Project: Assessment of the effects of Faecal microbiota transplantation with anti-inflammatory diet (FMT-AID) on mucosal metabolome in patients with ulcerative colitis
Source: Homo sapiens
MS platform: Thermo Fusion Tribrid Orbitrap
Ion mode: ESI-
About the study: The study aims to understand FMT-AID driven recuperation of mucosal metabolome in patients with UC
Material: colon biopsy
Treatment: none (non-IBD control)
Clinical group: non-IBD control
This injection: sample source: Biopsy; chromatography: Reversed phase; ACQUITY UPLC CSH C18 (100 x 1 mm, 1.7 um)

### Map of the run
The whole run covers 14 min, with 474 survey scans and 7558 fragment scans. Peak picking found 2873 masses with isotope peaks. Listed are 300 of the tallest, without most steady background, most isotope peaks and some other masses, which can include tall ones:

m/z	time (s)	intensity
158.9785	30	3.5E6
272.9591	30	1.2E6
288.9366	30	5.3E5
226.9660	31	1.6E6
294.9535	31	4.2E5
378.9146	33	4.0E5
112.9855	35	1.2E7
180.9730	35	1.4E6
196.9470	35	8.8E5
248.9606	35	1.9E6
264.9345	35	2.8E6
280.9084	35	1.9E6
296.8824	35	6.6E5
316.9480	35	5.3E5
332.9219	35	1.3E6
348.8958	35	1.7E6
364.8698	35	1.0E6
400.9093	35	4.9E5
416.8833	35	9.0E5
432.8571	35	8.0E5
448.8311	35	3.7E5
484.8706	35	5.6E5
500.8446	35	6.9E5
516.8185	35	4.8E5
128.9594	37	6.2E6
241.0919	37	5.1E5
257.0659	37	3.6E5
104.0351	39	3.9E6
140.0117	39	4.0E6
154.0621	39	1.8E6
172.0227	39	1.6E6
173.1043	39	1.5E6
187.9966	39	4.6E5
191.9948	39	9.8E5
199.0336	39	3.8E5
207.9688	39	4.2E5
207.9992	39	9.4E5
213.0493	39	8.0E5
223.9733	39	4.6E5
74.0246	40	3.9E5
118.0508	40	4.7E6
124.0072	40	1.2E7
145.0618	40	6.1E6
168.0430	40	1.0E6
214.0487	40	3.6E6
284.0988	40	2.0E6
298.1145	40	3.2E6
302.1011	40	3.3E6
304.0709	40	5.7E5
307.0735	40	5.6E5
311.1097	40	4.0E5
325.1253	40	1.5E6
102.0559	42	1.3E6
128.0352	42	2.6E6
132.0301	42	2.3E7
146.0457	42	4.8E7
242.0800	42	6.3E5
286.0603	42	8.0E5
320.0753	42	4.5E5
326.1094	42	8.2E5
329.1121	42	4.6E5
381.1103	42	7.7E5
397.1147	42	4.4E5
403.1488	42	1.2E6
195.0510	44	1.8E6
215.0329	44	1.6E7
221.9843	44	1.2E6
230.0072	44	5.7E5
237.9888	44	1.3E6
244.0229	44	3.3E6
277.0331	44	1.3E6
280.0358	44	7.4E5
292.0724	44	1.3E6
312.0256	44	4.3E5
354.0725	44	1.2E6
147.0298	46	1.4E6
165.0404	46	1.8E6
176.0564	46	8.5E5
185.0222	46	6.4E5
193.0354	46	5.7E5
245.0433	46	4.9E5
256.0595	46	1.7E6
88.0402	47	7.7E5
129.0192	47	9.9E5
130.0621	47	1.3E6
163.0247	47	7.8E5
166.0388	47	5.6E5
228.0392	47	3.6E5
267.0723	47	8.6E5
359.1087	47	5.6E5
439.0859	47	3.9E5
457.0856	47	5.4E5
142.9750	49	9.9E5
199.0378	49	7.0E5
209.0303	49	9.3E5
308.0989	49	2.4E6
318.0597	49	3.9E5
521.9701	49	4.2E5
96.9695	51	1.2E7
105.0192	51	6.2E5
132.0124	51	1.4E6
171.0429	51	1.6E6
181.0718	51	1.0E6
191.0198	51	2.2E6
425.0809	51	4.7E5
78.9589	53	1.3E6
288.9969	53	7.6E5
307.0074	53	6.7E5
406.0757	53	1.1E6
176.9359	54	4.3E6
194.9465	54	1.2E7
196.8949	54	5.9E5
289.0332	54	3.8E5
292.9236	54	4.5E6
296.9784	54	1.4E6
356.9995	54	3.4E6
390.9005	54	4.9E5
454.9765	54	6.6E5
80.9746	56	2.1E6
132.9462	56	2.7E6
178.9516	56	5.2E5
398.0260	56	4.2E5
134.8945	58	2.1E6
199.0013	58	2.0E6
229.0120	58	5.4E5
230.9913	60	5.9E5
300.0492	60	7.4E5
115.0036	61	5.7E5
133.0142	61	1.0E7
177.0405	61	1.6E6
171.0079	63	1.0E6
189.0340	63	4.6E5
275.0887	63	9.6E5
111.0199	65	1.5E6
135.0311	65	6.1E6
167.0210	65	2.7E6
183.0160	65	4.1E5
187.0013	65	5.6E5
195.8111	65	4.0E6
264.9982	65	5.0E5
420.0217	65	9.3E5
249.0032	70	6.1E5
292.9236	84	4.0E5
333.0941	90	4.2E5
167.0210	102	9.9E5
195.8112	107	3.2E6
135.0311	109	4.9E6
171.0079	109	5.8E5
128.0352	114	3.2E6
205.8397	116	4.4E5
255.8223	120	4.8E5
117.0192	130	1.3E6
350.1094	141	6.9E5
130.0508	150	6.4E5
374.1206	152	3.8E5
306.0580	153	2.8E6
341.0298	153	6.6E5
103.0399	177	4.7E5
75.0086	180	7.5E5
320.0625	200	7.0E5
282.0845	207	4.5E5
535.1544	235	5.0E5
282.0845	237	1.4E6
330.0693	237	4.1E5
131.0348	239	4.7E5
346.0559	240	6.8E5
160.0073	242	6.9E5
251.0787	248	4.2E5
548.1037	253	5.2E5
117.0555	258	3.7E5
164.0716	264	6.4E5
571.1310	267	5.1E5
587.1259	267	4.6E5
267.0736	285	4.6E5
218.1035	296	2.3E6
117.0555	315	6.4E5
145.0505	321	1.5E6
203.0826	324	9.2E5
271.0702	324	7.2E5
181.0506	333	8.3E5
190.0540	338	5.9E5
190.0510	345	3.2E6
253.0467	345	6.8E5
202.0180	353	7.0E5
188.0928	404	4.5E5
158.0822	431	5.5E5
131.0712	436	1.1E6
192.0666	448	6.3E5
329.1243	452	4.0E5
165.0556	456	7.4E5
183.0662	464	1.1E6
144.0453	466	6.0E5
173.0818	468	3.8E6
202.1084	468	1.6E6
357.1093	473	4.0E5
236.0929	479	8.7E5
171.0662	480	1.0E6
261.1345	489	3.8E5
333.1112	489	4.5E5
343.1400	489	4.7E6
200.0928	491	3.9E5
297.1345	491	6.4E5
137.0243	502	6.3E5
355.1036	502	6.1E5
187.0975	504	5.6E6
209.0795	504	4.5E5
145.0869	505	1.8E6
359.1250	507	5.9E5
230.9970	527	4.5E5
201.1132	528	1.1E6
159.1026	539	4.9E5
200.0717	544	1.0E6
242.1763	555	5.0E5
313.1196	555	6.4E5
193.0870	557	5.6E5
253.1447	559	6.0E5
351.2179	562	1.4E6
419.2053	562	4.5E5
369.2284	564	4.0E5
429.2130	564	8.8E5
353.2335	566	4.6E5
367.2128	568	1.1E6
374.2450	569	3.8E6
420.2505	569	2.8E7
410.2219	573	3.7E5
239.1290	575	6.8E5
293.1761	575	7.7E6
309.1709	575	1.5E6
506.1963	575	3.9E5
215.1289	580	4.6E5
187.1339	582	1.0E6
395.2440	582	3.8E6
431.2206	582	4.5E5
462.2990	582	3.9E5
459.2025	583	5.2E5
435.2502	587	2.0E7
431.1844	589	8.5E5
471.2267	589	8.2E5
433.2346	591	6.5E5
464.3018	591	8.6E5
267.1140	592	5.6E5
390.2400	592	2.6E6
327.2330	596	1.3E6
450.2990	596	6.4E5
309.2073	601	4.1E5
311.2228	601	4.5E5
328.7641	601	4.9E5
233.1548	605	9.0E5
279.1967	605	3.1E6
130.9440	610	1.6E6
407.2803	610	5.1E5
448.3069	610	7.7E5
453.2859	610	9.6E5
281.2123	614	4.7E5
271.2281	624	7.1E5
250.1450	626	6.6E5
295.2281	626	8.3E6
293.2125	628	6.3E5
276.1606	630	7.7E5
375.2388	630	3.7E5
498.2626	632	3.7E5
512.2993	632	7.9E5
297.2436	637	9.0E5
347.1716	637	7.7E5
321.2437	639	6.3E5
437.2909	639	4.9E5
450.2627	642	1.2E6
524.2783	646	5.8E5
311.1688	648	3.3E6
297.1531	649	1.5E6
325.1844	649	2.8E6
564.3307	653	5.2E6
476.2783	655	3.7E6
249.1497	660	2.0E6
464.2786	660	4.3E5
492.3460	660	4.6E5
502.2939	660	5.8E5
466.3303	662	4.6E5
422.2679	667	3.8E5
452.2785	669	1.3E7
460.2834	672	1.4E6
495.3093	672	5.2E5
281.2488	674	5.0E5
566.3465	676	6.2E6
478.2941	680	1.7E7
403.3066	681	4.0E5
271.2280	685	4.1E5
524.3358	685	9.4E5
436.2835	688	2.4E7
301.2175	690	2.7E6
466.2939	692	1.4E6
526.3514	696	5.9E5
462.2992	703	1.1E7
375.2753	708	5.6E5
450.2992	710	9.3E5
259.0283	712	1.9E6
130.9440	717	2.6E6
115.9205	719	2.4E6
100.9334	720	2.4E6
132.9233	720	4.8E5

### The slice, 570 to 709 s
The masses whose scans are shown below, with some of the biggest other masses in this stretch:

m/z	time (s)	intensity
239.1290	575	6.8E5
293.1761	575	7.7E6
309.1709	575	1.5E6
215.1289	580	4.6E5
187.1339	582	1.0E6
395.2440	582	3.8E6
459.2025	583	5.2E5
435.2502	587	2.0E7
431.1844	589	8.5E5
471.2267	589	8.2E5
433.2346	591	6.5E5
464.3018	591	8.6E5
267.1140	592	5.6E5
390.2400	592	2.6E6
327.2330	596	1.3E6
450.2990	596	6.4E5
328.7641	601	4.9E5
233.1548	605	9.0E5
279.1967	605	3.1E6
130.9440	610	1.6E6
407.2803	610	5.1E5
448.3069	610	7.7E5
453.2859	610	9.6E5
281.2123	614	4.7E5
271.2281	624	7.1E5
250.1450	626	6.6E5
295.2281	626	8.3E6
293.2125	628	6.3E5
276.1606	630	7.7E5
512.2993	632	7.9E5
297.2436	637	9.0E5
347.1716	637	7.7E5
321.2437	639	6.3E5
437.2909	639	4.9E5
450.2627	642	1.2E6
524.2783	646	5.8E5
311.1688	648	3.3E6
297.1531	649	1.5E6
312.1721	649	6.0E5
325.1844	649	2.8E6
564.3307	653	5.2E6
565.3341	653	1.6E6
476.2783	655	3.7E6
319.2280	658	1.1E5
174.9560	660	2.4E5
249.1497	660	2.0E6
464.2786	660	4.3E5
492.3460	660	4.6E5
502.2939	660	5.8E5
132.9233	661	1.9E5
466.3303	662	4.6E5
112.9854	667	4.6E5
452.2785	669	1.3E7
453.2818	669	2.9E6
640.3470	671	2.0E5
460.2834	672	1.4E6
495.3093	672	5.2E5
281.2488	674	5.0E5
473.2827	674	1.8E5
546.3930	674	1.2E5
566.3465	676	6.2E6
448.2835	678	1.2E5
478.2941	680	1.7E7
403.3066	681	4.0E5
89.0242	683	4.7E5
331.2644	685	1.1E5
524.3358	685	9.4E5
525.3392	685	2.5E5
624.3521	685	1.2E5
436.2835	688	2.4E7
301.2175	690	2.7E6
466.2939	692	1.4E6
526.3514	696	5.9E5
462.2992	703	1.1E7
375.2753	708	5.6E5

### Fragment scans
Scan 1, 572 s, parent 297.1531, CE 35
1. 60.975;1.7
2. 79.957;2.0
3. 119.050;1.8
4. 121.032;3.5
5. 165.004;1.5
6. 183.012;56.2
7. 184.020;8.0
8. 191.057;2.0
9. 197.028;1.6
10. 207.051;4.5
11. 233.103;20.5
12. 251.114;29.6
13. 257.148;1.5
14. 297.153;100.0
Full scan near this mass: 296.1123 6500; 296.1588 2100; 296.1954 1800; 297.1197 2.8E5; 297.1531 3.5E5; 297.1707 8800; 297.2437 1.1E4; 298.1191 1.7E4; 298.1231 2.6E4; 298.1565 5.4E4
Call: C16H25O3S-; most likely C16H26O3S as [M-H]-. No structure assigned. (p = 0.99). Likely class: Benzene and substituted derivatives.
Peak assignments:
  297.153 = C16H25O3S- (precursor)
  184.020 = C8H8O3S-•
  183.012 = C8H7O3S-
  121.032 = C4H9O2S-
Structure candidates for C16H26O3S [M-H]-, most likely first:
  4-decan-3-ylbenzenesulfonic acid, CCCCCCCC(CC)c1ccc(S(=O)(=O)O)cc1, p=0.07
  4-decan-2-ylbenzenesulfonic acid, CCCCCCCCC(C)c1ccc(S(=O)(=O)O)cc1, p=0.06
  4-decylbenzenesulfonic acid, CCCCCCCCCCc1ccc(S(=O)(=O)O)cc1, p=0.04
  other, p=0.83

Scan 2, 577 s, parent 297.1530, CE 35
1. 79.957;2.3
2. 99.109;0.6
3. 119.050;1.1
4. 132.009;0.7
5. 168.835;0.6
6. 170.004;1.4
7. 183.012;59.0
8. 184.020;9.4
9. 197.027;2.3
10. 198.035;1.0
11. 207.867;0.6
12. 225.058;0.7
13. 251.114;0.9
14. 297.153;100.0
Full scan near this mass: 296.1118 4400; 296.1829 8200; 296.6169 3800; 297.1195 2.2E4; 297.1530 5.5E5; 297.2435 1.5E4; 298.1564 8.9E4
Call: The ion is C16H25O3S-. (p = 1.00). Likely class: Benzene and substituted derivatives.
Peak assignments:
  297.153 = C16H25O3S- (precursor)
  184.020 = C8H8O3S-•
  183.012 = C8H7O3S-

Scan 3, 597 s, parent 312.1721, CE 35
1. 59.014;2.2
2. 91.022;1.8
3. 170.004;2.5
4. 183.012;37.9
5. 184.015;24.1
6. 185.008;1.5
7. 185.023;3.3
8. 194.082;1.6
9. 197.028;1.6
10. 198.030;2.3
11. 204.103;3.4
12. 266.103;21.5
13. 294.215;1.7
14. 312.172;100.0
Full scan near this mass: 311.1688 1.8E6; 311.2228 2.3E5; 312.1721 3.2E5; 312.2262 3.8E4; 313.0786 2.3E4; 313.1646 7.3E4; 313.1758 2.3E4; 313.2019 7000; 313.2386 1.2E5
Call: The ion is C17H27O3S-. The selected precursor is its M+1 isotope peak.

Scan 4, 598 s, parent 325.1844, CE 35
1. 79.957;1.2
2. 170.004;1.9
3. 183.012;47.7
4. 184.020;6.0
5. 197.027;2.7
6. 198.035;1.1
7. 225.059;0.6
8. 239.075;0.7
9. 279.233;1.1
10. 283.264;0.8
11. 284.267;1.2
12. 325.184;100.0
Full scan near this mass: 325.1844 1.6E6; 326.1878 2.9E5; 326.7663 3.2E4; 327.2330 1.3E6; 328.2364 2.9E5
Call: [M-H]- of C18H30O3S; a weak lead is 4-dodecan-6-ylbenzenesulfonic acid, CCCCCCC(CCCCC)c1ccc(S(=O)(=O)O)cc1 or something close to it. (p = 0.52). Likely class: Benzene and substituted derivatives.
Peak assignments:
  325.184 = C18H29O3S- (precursor)
  197.027 = C9H9O3S-
  184.020 = C8H8O3S-•
  183.012 = C8H7O3S-

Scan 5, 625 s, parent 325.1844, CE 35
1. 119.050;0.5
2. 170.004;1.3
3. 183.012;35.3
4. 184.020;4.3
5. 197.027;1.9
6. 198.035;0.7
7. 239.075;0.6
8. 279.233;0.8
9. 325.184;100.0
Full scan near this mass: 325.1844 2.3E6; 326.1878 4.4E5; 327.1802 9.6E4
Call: [M-H]- of C18H30O3S; a weak lead is 4-dodecan-6-ylbenzenesulfonic acid, CCCCCCC(CCCCC)c1ccc(S(=O)(=O)O)cc1 or something close to it. (p = 0.52). Likely class: Benzene and substituted derivatives.
Peak assignments:
  325.184 = C18H29O3S- (precursor)
  197.027 = C9H9O3S-
  184.020 = C8H8O3S-•
  183.012 = C8H7O3S-

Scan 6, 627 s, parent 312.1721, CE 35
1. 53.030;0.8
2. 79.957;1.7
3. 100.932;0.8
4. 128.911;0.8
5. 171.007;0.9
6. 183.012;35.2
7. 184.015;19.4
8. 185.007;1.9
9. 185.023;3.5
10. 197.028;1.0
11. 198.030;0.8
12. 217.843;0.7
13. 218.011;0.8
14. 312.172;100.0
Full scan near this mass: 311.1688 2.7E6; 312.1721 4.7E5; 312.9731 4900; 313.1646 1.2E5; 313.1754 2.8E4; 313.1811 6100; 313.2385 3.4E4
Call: C17H27O3S-; most likely C17H28O3S as [M-H]-. No structure assigned. (p = 0.93) Likely class: Benzene and substituted derivatives. The selected precursor is its M+1 isotope peak.

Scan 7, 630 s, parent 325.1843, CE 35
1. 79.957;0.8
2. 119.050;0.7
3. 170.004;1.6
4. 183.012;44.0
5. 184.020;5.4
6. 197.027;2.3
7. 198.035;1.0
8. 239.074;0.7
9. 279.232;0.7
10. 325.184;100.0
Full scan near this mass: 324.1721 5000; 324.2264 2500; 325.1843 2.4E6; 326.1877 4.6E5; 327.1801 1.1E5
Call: [M-H]- of C18H30O3S; a weak lead is 4-dodecan-6-ylbenzenesulfonic acid, CCCCCCC(CCCCC)c1ccc(S(=O)(=O)O)cc1 or something close to it. (p = 0.52). Likely class: Benzene and substituted derivatives.
Peak assignments:
  325.184 = C18H29O3S- (precursor)
  197.027 = C9H9O3S-
  184.020 = C8H8O3S-•
  183.012 = C8H7O3S-

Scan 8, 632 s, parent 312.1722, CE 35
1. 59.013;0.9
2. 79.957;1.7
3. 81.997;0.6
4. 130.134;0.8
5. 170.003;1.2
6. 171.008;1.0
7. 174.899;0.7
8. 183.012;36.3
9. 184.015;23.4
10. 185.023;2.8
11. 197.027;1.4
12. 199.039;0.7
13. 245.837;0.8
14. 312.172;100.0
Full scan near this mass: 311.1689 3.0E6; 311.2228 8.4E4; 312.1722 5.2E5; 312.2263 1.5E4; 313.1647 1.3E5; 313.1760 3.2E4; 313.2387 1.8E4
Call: C17H27O3S-; most likely C17H28O3S as [M-H]-. No structure assigned. (p = 0.93) Likely class: Benzene and substituted derivatives. The selected precursor is its M+1 isotope peak.

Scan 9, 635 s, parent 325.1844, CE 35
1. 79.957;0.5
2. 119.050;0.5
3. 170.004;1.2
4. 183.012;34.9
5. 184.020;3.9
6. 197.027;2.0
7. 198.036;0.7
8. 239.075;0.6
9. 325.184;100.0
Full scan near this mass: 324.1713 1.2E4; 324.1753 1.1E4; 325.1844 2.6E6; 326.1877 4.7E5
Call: [M-H]- of C18H30O3S; a weak lead is 4-dodecan-6-ylbenzenesulfonic acid, CCCCCCC(CCCCC)c1ccc(S(=O)(=O)O)cc1 or something close to it. (p = 0.52). Likely class: Benzene and substituted derivatives.
Peak assignments:
  325.184 = C18H29O3S- (precursor)
  197.027 = C9H9O3S-
  184.020 = C8H8O3S-•
  183.012 = C8H7O3S-

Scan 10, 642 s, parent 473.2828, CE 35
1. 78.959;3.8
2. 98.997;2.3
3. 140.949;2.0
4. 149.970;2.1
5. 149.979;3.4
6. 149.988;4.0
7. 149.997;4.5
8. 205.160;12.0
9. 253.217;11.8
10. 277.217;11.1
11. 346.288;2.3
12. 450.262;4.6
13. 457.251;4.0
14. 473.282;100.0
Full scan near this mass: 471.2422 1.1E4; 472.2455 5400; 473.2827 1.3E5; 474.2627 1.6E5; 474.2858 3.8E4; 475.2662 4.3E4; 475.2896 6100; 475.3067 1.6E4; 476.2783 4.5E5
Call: Best ion formula, uncertain: C28H42O4P-. A better scan would help confirm this.

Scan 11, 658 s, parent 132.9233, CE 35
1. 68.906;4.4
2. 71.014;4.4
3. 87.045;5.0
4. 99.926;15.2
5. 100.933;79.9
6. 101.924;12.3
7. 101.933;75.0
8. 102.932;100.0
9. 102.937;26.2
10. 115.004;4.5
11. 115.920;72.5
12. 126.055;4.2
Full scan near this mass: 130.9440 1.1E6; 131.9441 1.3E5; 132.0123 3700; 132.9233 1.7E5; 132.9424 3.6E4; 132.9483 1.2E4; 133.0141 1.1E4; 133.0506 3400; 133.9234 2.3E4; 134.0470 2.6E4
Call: Reads as inorganic or metal-containing ion. (p = 0.80)

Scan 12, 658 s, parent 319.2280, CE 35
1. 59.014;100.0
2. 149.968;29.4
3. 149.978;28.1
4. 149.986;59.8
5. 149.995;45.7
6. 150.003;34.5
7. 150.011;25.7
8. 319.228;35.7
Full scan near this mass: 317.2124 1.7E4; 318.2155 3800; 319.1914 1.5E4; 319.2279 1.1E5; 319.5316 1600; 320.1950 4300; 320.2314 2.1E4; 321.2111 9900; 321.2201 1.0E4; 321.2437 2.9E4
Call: C20H31O3-; most likely C20H32O3 as [M-H]-. No structure assigned. Much of the strong signal is not assigned to this ion.

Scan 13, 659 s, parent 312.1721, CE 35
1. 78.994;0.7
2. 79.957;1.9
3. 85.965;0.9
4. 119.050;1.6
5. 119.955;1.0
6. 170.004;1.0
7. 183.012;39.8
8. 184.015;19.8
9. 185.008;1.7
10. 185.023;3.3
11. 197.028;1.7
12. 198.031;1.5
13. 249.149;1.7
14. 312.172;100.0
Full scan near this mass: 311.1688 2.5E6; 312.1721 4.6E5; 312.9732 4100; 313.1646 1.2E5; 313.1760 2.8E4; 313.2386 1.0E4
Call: C17H27O3S-; most likely C17H28O3S as [M-H]-. No structure assigned. (p = 0.93) Likely class: Benzene and substituted derivatives. The selected precursor is its M+1 isotope peak.

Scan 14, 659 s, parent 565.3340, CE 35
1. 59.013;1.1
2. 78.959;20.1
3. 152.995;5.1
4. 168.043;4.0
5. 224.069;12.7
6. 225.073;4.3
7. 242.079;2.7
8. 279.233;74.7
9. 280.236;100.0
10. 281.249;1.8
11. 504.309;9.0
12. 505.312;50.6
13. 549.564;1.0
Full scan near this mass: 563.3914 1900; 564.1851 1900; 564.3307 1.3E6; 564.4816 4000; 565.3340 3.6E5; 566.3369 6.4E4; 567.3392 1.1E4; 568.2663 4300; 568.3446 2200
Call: The ion is C27H51NO9P-. The selected precursor is its M+1 isotope peak.

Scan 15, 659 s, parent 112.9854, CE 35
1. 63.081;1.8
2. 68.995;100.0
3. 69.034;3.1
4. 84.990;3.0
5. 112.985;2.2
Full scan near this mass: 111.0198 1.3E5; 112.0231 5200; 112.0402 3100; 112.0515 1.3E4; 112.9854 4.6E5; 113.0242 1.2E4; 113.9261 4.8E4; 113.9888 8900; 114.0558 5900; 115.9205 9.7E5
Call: [M-H]- of C2HF3O2, probably Trifluoroacetic acid, O=C(O)C(F)(F)F. (p = 0.81). Likely class: Carboxylic acids and derivatives.
Peak assignments:
  112.985 = C2F3O2- (precursor)
  68.995 = CF3-
Structure candidates for C2HF3O2 [M-H]-, most likely first:
  Trifluoroacetic acid, O=C(O)C(F)(F)F, p=0.81
  other, p=0.19

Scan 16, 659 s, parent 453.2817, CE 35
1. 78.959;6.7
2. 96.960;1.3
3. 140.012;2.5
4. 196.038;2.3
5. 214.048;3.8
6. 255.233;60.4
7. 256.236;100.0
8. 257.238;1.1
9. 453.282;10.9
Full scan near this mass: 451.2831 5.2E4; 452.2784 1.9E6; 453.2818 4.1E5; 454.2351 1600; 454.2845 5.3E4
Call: The ion is C21H43NO7P-. The selected precursor is its M+1 isotope peak.

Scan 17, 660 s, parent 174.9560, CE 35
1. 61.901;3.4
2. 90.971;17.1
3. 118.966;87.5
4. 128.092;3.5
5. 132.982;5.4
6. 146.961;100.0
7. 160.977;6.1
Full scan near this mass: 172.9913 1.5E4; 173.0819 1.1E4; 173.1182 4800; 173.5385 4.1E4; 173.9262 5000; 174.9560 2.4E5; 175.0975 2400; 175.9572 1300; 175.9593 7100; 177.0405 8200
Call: Reads as calcium adduct ion (CaC3H3O6-). (p = 0.89)

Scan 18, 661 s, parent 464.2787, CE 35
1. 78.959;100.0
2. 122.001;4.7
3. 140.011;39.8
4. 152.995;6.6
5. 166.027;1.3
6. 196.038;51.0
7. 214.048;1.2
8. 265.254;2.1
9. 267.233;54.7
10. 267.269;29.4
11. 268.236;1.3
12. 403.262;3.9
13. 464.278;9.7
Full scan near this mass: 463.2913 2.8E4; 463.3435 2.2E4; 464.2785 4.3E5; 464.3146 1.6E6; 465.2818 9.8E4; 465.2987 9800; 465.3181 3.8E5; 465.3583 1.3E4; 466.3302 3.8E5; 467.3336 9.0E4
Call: The ion is C22H43NO7P-. (p = 1.00). Likely class: Glycerophospholipids.
Peak assignments:
  464.278 = C22H43NO7P- (precursor)
  267.269 = C18H35O-
  267.233 = C17H31O2-
  196.038 = C5H11NO5P-
  152.995 = C3H6O5P-
  140.011 = C2H7NO4P-
  122.001 = C2H5NO3P-
  78.959 = O3P-

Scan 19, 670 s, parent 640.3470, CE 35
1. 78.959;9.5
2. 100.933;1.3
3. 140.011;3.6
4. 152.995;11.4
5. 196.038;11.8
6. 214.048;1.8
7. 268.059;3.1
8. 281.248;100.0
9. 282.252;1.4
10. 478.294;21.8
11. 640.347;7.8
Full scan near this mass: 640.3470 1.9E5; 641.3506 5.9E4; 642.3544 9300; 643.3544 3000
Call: Level 4: C29H55NO12P-.
Peak assignments:
  640.347 = C29H55NO12P- (precursor)
  478.294 = C23H45NO7P-
  281.248 = C18H33O2-
  196.038 = C5H11NO5P-
  152.995 = C3H6O5P-
  78.959 = O3P-

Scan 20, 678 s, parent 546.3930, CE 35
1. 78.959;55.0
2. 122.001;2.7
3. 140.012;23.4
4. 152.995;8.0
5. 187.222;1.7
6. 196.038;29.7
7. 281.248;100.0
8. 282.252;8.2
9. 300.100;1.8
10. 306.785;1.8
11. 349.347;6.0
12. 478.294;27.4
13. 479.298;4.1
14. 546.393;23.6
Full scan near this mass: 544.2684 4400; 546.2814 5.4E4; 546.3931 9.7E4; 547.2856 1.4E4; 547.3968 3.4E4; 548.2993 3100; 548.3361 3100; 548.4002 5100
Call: The ion is C29H57NO6P-. (p = 0.99). Likely class: Glycerophospholipids.
Peak assignments:
  546.393 = C29H57NO6P- (precursor)
  349.347 = C24H45O-
  281.248 = C18H33O2-
  196.038 = C5H11NO5P-
  152.995 = C3H6O5P-
  140.012 = C2H7NO4P-
  78.959 = O3P-

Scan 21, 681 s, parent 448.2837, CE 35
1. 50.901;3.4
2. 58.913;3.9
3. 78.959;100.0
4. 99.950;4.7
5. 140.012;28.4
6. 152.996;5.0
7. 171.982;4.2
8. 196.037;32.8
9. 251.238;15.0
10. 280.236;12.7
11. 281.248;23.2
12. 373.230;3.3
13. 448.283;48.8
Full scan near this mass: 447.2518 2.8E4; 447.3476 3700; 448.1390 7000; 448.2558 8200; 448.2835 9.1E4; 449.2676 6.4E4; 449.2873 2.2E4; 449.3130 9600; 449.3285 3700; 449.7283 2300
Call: A weak lead: LPE O-17:2, C22H44NO6P, [M-H]-. (p = 0.85).
Peak assignments:
  448.283 = C22H43NO6P- (precursor)
  281.248 = C18H33O2-
  251.238 = C17H31O-
  196.037 = C5H11NO5P-
  152.996 = C3H6O5P-
  140.012 = C2H7NO4P-
  78.959 = O3P-

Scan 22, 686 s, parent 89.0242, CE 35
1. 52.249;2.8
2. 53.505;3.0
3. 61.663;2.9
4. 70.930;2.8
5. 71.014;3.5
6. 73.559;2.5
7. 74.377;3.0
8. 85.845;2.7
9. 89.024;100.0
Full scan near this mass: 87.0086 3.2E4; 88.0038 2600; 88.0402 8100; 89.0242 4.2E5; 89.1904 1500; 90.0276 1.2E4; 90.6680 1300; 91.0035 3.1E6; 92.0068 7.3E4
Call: Best ion formula, uncertain: C3H5O3-.

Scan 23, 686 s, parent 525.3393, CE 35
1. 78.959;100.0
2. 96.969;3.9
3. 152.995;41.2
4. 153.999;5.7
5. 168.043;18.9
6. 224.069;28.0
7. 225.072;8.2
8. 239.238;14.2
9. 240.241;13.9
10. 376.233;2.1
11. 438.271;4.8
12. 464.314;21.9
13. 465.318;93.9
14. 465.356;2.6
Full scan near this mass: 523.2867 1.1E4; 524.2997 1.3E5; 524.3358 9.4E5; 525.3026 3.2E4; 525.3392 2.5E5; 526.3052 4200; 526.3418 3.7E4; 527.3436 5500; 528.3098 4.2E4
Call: A weak lead: LPC O-16:1, C24H50NO6P, [M+HCOO]-. The selected precursor is its M+1 isotope peak. (p = 0.59)

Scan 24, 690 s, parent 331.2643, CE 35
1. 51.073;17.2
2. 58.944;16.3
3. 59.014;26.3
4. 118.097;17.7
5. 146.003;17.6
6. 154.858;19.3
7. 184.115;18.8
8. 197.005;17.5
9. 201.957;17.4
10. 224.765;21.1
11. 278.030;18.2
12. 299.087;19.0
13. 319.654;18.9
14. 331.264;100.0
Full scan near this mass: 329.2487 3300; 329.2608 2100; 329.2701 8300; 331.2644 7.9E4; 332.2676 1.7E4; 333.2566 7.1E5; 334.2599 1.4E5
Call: The ion is C22H35O2-. A better scan would help confirm this. Much of the strong signal is not assigned to this ion.

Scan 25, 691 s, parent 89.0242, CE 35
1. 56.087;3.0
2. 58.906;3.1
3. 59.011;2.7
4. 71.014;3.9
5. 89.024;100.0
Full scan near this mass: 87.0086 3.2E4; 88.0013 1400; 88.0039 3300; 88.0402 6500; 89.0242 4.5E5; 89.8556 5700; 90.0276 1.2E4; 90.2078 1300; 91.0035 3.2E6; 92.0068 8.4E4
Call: Best ion formula, uncertain: C3H5O3-. Possibly formed in the source.

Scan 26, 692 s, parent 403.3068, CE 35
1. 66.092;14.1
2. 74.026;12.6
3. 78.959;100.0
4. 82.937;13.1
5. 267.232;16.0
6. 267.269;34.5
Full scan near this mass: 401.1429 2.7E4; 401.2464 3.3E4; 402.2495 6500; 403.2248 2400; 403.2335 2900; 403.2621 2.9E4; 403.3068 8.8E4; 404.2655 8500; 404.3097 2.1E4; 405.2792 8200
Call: Best ion formula, uncertain: C22H43O6-. Much of the strong signal is not assigned to this ion.

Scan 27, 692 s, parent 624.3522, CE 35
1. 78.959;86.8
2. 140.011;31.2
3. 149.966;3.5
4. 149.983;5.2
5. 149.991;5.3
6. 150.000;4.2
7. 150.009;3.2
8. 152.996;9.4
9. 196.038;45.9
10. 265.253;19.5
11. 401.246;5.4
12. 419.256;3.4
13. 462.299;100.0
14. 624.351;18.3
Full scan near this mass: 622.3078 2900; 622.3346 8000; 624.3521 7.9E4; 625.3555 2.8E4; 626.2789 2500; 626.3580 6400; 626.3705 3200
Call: Best ion formula, uncertain: C29H55NO11P-. Another ion of the same compound would help confirm this. (p = 0.52).
Peak assignments:
  624.351 = C29H55NO11P- (precursor)
  462.299 = C23H45NO6P-
  401.246 = C21H38O5P-
  265.253 = C18H33O-
  196.038 = C5H11NO5P-
  152.996 = C3H6O5P-
  140.011 = C2H7NO4P-
  78.959 = O3P-

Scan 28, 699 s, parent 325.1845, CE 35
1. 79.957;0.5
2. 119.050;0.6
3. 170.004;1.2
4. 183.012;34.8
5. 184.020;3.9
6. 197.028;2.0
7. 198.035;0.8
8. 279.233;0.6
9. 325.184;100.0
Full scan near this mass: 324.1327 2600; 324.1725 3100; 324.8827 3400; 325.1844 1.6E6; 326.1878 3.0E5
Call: [M-H]- of C18H30O3S; a weak lead is 4-dodecan-6-ylbenzenesulfonic acid, CCCCCCC(CCCCC)c1ccc(S(=O)(=O)O)cc1 or something close to it. (p = 0.52). Likely class: Benzene and substituted derivatives.
Peak assignments:
  325.184 = C18H29O3S- (precursor)
  197.028 = C9H9O3S-
  184.020 = C8H8O3S-•
  183.012 = C8H7O3S-

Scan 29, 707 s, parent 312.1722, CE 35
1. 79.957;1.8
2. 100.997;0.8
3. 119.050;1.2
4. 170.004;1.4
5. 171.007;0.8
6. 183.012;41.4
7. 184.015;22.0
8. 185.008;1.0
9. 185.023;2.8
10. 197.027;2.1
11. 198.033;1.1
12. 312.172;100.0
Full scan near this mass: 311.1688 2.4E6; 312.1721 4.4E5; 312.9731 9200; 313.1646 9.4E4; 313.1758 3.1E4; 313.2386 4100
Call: C17H27O3S-; most likely C17H28O3S as [M-H]-. No structure assigned. (p = 0.93) Likely class: Benzene and substituted derivatives. The selected precursor is its M+1 isotope peak.

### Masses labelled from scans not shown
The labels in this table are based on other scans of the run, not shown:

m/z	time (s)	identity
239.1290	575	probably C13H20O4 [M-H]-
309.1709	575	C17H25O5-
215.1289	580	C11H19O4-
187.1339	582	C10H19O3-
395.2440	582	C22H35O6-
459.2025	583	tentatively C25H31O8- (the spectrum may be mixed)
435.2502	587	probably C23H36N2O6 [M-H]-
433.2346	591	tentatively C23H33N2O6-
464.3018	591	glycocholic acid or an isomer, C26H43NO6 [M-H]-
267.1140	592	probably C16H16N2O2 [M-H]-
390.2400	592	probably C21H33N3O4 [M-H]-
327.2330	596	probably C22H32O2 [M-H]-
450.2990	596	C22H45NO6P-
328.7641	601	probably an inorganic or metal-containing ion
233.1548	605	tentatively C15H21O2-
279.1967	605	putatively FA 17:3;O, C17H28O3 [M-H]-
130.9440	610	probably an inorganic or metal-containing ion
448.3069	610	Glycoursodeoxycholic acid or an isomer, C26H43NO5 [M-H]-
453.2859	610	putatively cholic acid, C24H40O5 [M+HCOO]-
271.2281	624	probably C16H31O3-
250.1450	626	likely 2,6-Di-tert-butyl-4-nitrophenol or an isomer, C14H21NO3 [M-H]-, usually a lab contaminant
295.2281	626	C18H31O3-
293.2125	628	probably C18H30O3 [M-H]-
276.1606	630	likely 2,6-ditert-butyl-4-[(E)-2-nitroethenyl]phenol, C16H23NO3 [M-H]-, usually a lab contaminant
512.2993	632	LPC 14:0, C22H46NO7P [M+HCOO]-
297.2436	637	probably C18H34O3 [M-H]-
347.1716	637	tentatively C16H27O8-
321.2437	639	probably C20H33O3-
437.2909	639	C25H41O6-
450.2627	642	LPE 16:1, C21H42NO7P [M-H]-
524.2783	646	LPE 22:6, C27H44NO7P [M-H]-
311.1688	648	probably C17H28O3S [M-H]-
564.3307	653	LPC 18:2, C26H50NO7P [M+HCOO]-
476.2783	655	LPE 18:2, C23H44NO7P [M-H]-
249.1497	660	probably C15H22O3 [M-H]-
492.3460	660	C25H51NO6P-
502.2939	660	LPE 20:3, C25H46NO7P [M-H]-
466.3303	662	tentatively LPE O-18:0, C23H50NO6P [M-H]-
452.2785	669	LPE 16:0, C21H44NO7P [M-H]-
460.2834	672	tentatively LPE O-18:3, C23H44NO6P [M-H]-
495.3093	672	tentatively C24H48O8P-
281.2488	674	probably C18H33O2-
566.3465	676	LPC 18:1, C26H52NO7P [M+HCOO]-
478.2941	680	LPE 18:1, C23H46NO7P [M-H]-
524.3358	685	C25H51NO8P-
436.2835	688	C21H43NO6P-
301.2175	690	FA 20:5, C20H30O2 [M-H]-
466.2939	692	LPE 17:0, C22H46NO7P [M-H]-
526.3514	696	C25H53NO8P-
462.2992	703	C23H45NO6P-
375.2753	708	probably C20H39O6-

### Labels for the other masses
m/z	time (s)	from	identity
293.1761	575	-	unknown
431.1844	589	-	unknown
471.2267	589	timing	probably [M+Cl]- of the molecule that gives 435.2502 (C23H36N2O6)
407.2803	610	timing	probably [M-H]- of the molecule that gives 453.2859 (putatively cholic acid)
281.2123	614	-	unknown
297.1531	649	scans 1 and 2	probably C16H26O3S [M-H]-
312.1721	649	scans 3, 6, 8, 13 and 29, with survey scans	probably an isotope peak of 311.1688
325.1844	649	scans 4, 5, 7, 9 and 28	tentatively 4-dodecan-6-ylbenzenesulfonic acid or an isomer, C18H30O3S [M-H]-, usually a lab contaminant
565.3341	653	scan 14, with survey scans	probably an isotope peak of 564.3307
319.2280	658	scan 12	probably C20H32O3 [M-H]- (the spectrum may be mixed)
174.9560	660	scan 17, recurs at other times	probably a calcium adduct ion (perhaps background, or a peak's tail)
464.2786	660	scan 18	C22H43NO7P-
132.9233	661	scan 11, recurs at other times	probably an inorganic or metal-containing ion (perhaps background, or a peak's tail)
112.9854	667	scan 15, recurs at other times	likely Trifluoroacetic acid, C2HF3O2 [M-H]-, usually a lab contaminant (perhaps background, or a peak's tail)
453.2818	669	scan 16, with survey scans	probably an isotope peak of 452.2785
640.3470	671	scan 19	C29H55NO12P-
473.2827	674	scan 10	tentatively C28H42O4P-
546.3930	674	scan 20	C29H57NO6P-
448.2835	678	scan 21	tentatively LPE O-17:2, C22H44NO6P [M-H]-
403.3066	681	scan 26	tentatively C22H43O6- (the spectrum may be mixed)
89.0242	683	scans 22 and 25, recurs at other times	tentatively C3H5O3- (perhaps background, or a peak's tail)
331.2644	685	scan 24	probably C22H35O2- (the spectrum may be mixed)
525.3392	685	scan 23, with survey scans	probably an isotope peak of 524.3358
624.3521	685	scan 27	tentatively C29H55NO11P-

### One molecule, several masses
- At 587 s, 2 masses probably come from one molecule, C23H36N2O6: 435.2502 [M-H]- and 471.2267 [M+Cl]-.
- At 610 s, 2 masses probably come from one molecule, putatively cholic acid (C24H40O5): 453.2859 [M+HCOO]- and 407.2803 [M-H]-.